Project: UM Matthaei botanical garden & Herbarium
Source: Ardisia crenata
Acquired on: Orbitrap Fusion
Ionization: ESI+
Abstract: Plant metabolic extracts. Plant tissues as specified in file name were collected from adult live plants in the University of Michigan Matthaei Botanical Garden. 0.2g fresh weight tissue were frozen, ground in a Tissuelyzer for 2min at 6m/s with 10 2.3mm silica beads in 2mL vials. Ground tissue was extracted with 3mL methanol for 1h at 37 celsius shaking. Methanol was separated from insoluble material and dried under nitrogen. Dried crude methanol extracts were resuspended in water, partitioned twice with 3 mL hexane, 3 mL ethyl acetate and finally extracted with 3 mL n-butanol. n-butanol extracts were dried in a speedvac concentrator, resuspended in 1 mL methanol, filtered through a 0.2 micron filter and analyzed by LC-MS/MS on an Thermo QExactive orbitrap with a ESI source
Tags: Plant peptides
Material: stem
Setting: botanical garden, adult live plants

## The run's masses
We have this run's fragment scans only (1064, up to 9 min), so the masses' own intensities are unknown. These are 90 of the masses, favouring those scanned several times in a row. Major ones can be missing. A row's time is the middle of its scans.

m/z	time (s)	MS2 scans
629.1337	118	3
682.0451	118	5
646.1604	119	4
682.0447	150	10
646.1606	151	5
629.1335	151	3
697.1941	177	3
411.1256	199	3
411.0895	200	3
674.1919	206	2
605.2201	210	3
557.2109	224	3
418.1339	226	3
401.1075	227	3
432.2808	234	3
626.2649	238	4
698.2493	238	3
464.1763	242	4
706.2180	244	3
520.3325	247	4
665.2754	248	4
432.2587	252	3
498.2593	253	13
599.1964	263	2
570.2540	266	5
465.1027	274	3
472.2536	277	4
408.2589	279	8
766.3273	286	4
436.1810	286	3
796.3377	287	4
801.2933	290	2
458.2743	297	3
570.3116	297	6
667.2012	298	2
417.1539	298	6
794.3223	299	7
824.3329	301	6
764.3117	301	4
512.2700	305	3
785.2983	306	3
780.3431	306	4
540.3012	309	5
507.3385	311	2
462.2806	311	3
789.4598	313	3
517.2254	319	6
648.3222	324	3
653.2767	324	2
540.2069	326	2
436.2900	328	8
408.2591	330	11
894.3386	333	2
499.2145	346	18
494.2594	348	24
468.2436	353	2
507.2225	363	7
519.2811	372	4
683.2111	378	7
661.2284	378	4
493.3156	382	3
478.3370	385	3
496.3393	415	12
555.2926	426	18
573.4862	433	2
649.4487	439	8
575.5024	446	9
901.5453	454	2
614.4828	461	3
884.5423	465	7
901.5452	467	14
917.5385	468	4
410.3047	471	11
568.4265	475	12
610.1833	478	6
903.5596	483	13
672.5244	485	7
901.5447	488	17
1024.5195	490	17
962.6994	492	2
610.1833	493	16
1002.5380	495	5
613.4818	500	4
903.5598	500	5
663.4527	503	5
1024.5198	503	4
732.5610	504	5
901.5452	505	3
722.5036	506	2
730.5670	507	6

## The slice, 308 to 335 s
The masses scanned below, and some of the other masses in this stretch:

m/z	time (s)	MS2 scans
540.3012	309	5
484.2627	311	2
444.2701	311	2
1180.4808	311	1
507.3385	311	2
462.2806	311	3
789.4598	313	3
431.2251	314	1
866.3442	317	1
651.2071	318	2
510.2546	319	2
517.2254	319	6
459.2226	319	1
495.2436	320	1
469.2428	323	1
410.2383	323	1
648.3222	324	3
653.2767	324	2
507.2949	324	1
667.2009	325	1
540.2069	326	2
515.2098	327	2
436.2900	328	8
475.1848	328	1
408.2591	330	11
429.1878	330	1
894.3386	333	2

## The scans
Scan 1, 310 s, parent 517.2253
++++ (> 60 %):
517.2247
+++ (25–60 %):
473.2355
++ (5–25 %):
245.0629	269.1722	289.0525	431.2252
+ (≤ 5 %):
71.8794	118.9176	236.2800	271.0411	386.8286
C22H38NaO12+; most likely C22H38O12 as [M+Na]+. No structure assigned. Confidence 0.92.
Fragment ions:
- 245.0629: C8H14NaO7+
- 269.1722: C13H26NaO4+
- 289.0525: C9H14NaO9+
- 431.2252: C19H36NaO9+
- 473.2355: C21H38NaO10+
- 517.2247: precursor

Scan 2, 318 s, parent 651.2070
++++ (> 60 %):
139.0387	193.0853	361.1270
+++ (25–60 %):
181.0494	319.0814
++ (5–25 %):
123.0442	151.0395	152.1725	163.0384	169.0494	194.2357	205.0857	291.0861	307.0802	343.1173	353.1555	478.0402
C34H35O13+; most likely C34H34O13 as [M+H]+. No structure assigned. Confidence 0.99. Class: Flavonoids.
Fragment ions:
- 123.0442: C7H7O2+
- 139.0387: C7H7O3+
- 151.0395: C8H7O3+
- 163.0384: C9H7O3+
- 169.0494: C8H9O4+
- 181.0494: C9H9O4+
- 193.0853: C11H13O3+
- 205.0857: C12H13O3+
- 291.0861: C15H15O6+
- 319.0814: C16H15O7+
- 343.1173: C19H19O6+

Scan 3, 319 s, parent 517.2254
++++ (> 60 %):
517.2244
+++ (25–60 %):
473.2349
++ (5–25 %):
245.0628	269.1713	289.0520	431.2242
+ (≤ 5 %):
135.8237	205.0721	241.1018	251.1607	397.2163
C22H38NaO12+; most likely C22H38O12 as [M+Na]+. No structure assigned. Confidence 0.95.
Fragment ions:
- 241.1018: C19H13+
- 245.0628: C8H14NaO7+
- 431.2242: C19H36NaO9+
- 473.2349: C21H38NaO10+
- 517.2244: precursor

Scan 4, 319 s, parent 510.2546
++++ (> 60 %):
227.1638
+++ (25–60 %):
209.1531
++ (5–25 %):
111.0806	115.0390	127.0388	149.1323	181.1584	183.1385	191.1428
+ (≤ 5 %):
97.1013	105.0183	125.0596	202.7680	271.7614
C22H40NO12+; most likely C22H36O12 as [M+NH4]+. No structure assigned. Confidence 0.94.
Fragment ions:
- 111.0806: C7H11O+
- 115.0390: C5H7O3+
- 127.0388: C6H7O3+
- 149.1323: C11H17+
- 181.1584: C12H21O+
- 183.1385: C11H19O2+
- 191.1428: C13H19O+
- 209.1531: C13H21O2+
- 227.1638: C13H23O3+

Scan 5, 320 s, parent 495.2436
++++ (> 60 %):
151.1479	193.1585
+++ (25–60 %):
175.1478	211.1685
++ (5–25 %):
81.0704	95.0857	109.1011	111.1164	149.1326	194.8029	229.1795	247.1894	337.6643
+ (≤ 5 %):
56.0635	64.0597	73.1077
Appears at about the same time as scan 1, and together they fit one molecule, C22H38O12, as [M+Na]+ there and [M+H]+ here. That would make the ion C22H39O12+.
Fragment ions:
- 81.0704: C6H9+
- 95.0857: C7H11+
- 109.1011: C8H13+
- 111.1164: C8H15+
- 149.1326: C11H17+
- 151.1479: C11H19+
- 175.1478: C13H19+
- 193.1585: C13H21O+
- 211.1685: C13H23O2+
- 229.1795: C13H25O3+

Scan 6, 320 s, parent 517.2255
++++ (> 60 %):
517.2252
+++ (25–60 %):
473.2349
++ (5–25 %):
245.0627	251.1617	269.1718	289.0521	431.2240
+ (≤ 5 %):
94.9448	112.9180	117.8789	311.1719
C22H38NaO12+; most likely C22H38O12 as [M+Na]+. No structure assigned. Confidence 0.95.
Fragment ions:
- 245.0627: C8H14NaO7+
- 251.1617: C13H24NaO3+
- 269.1718: C13H26NaO4+
- 431.2240: C19H36NaO9+
- 473.2349: C21H38NaO10+
- 517.2252: precursor

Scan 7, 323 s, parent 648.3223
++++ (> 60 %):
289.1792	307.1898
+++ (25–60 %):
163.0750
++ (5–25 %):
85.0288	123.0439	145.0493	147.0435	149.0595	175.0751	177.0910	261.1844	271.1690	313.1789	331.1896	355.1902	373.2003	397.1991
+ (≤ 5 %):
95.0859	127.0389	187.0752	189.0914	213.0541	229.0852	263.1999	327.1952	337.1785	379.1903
C30H50NO14+; most likely C30H46O14 as [M+NH4]+. No structure assigned. Confidence 1.00.
Fragment ions:
- 85.0288: C4H5O2+
- 123.0439: C7H7O2+
- 145.0493: C6H9O4+
- 147.0435: C9H7O2+
- 149.0595: C9H9O2+
- 163.0750: C10H11O2+
- 175.0751: C11H11O2+
- 177.0910: C11H13O2+
- 261.1844: C17H25O2+
- 271.1690: C18H23O2+
- 289.1792: C18H25O3+
- 307.1898: C18H27O4+
- 327.1952: C21H27O3+
- 331.1896: C20H27O4+
- 355.1902: C22H27O4+

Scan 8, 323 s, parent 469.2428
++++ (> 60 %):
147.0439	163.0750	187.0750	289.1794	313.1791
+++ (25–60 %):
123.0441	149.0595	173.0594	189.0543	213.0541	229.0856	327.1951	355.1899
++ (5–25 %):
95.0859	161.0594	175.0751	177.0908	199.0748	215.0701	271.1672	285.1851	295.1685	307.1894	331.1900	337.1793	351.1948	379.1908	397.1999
Tentative composition C24H37O9+. Confidence 0.59.
Possible structures for C24H36O9 [M+H]+ (probability):
- kalmitoxin V, CC(=O)OC1C(OC(C)=O)C2(O)C(C3OC3C2(C)C)C(C)(O)C2CCC3C(O)C12CC3(C)O, p=14%
- CC(=O)OCC1(O)C2CCC3C45COC(O)(C(OC(C)=O)C4C(C)(C)CCC5O)C3(C2)C1O, p=9%
- CC(=O)OCC1(O)C2CCC3C45CCCC(C)(C)C4C(OC(C)=O)C(O)(OC5)C3(C2O)C1O, p=6%
- something else, p=71%
Fragment ions:
- 95.0859: C7H11+
- 123.0441: C7H7O2+
- 147.0439: C9H7O2+
- 149.0595: C9H9O2+
- 161.0594: C10H9O2+
- 163.0750: C10H11O2+
- 173.0594: C11H9O2+
- 175.0751: C11H11O2+
- 177.0908: C11H13O2+
- 187.0750: C12H11O2+
- 189.0543: C11H9O3+
- 199.0748: C13H11O2+
- 213.0541: C13H9O3+
- 215.0701: C13H11O3+
- 229.0856: C14H13O3+
- 285.1851: C19H25O2+
- 289.1794: C18H25O3+
- 327.1951: C21H27O3+
- 331.1900: C20H27O4+
- 337.1793: C22H25O3+
- 351.1948: C23H27O3+
- 355.1899: C22H27O4+
- 379.1908: C24H27O4+
- 397.1999: C24H29O5+

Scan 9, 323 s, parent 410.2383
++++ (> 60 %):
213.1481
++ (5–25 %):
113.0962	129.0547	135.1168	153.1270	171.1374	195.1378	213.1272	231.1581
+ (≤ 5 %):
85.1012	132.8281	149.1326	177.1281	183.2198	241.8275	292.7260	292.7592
C18H36NO9+; most likely C18H32O9 as [M+NH4]+. No structure assigned. Confidence 0.96.
Fragment ions:
- 113.0962: C7H13O+
- 129.0547: C6H9O3+
- 135.1168: C10H15+
- 153.1270: C10H17O+
- 171.1374: C10H19O2+
- 195.1378: C12H19O2+
- 213.1272: C15H17O+
- 213.1481: C12H21O3+

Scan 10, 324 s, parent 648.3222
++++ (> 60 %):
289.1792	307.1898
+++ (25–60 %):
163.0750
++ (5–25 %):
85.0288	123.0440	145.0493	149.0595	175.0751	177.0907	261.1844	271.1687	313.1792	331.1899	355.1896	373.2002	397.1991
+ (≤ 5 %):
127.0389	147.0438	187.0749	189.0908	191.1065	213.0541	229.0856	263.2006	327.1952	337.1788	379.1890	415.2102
C30H50NO14+; most likely C30H46O14 as [M+NH4]+. No structure assigned. Confidence 1.00.
Fragment ions:
- 85.0288: C4H5O2+
- 123.0440: C7H7O2+
- 145.0493: C6H9O4+
- 149.0595: C9H9O2+
- 163.0750: C10H11O2+
- 175.0751: C11H11O2+
- 177.0907: C11H13O2+
- 261.1844: C17H25O2+
- 271.1687: C18H23O2+
- 289.1792: C18H25O3+
- 307.1898: C18H27O4+
- 313.1792: C20H25O3+
- 327.1952: C21H27O3+
- 331.1899: C20H27O4+
- 355.1896: C22H27O4+

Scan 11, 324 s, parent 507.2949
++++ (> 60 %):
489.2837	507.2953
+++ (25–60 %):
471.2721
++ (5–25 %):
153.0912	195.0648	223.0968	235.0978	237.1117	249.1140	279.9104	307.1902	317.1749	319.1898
Tentative composition C28H43O8+. Confidence 0.79.
Fragment ions:
- 153.0912: C9H13O2+
- 195.0648: C10H11O4+
- 223.0968: C12H15O4+
- 237.1117: C13H17O4+
- 307.1902: C18H27O4+
- 317.1749: C19H25O4+
- 319.1898: C19H27O4+
- 489.2837: C28H41O7+
- 507.2953: precursor

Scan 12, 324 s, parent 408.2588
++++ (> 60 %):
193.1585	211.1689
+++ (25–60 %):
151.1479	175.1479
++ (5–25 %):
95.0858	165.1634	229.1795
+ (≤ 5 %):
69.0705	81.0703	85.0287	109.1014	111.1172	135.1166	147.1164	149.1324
Level 3: related to the [M+NH4]+ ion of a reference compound, CC(=O)CCC1=C(C)C(OC2OC(CO)C(O)C(O)C2O)C(O)CC1(C)C, with +H2 (+2.0157 Da). (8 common, 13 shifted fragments) So [M+NH4]+ of C19H34O8. Treat the relationship as a lead only.
Fragment ions:
- 69.0705: C5H9+
- 81.0703: C6H9+
- 85.0287: C4H5O2+
- 95.0858: C7H11+
- 109.1014: C8H13+
- 111.1172: C8H15+
- 135.1166: C10H15+
- 147.1164: C11H15+
- 149.1324: C11H17+
- 151.1479: C11H19+
- 165.1634: C12H21+
- 175.1479: C13H19+
- 193.1585: C13H21O+
- 211.1689: C13H23O2+
- 229.1795: C13H25O3+

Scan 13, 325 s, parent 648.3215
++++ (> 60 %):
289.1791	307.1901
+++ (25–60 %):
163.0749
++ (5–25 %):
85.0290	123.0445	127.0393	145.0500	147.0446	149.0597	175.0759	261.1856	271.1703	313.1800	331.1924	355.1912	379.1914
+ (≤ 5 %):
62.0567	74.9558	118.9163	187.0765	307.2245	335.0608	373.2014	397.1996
C30H50NO14+; most likely C30H46O14 as [M+NH4]+. No structure assigned. Confidence 1.00.
Fragment ions:
- 85.0290: C4H5O2+
- 123.0445: C7H7O2+
- 127.0393: C6H7O3+
- 145.0500: C6H9O4+
- 147.0446: C9H7O2+
- 149.0597: C9H9O2+
- 163.0749: C10H11O2+
- 175.0759: C11H11O2+
- 261.1856: C17H25O2+
- 271.1703: C18H23O2+
- 289.1791: C18H25O3+
- 307.1901: C18H27O4+
- 313.1800: C20H25O3+
- 355.1912: C22H27O4+

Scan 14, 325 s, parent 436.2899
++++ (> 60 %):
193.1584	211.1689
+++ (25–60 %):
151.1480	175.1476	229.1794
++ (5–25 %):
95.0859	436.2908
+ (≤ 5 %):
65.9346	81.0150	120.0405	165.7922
Tentative composition C21H42NO8+. This ion alone may not settle the call. Confidence 0.84.
Fragment ions:
- 95.0859: C7H11+
- 151.1480: C11H19+
- 175.1476: C13H19+
- 193.1584: C13H21O+
- 211.1689: C13H23O2+
- 229.1794: C13H25O3+
- 436.2908: precursor

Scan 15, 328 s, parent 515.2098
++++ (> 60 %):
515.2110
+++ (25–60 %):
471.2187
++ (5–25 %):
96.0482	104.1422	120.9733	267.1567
Ion formula C22H36NaO12+; adduct and structure open. Confidence 0.94.
Fragment ions:
- 267.1567: C13H24NaO4+
- 471.2187: C21H36NaO10+
- 515.2110: precursor

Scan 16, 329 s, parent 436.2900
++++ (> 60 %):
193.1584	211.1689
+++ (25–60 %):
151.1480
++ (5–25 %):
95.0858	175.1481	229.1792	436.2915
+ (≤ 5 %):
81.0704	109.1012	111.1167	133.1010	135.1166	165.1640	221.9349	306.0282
Ion formula C21H42NO8+; adduct and structure open. This ion alone may not settle the call. Confidence 0.92.
Fragment ions:
- 95.0858: C7H11+
- 111.1167: C8H15+
- 151.1480: C11H19+
- 175.1481: C13H19+
- 193.1584: C13H21O+
- 211.1689: C13H23O2+
- 229.1792: C13H25O3+
- 436.2915: precursor

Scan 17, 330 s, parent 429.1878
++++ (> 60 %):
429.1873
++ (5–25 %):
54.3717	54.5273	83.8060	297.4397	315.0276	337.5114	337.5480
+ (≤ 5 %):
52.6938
Appears at about the same time as scan 12, and the two masses fit one molecule, C19H34O8, as [M+NH4]+ there and [M+K]+ here. The ion is then C19H34KO8+.

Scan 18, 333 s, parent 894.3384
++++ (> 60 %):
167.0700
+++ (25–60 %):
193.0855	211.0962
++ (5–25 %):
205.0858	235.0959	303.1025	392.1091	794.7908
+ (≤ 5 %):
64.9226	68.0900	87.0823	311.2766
C42H56NO20+; most likely C42H52O20 as [M+NH4]+. No structure assigned. Confidence 0.92. Class: Lignan glycosides.
Fragment ions:
- 167.0700: C9H11O3+
- 193.0855: C11H13O3+
- 205.0858: C12H13O3+
- 211.0962: C11H15O4+
- 235.0959: C13H15O4+
- 303.1025: C20H15O3+

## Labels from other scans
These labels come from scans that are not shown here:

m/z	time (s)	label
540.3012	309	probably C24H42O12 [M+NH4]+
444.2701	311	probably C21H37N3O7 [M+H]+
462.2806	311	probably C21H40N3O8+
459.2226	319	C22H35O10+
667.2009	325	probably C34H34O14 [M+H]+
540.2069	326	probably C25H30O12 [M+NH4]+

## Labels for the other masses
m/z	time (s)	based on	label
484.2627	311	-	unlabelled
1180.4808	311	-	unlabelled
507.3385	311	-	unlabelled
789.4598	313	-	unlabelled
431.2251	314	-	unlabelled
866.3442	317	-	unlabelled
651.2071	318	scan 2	probably C34H34O13 [M+H]+
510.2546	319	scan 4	probably C22H36O12 [M+NH4]+
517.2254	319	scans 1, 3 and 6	probably C22H38O12 [M+Na]+
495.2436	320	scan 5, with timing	probably [M+H]+ of the molecule that gives 517.2254 (C22H38O12)
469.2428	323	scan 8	tentatively C24H37O9+
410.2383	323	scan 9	probably C18H32O9 [M+NH4]+
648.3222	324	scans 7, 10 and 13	probably C30H46O14 [M+NH4]+
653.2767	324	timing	probably [M+Na]+ of the molecule that gives 648.3222 (C30H46O14)
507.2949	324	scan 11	tentatively C28H43O8+
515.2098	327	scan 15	C22H36NaO12+
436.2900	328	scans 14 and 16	tentatively C21H42NO8+
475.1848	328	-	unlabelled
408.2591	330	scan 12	probably C19H34O8 [M+NH4]+
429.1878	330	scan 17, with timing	probably [M+K]+ of the molecule that gives 408.2591 (C19H34O8)
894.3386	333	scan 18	probably C42H52O20 [M+NH4]+

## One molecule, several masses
- At 319 s, 2 masses probably come from one molecule, C22H38O12: 517.2254 [M+Na]+ and 495.2436 [M+H]+.
- At 324 s, 2 masses probably come from one molecule, C30H46O14: 648.3222 [M+NH4]+ and 653.2767 [M+Na]+.
- At 330 s, 2 masses probably come from one molecule, C19H34O8: 408.2591 [M+NH4]+ and 429.1878 [M+K]+.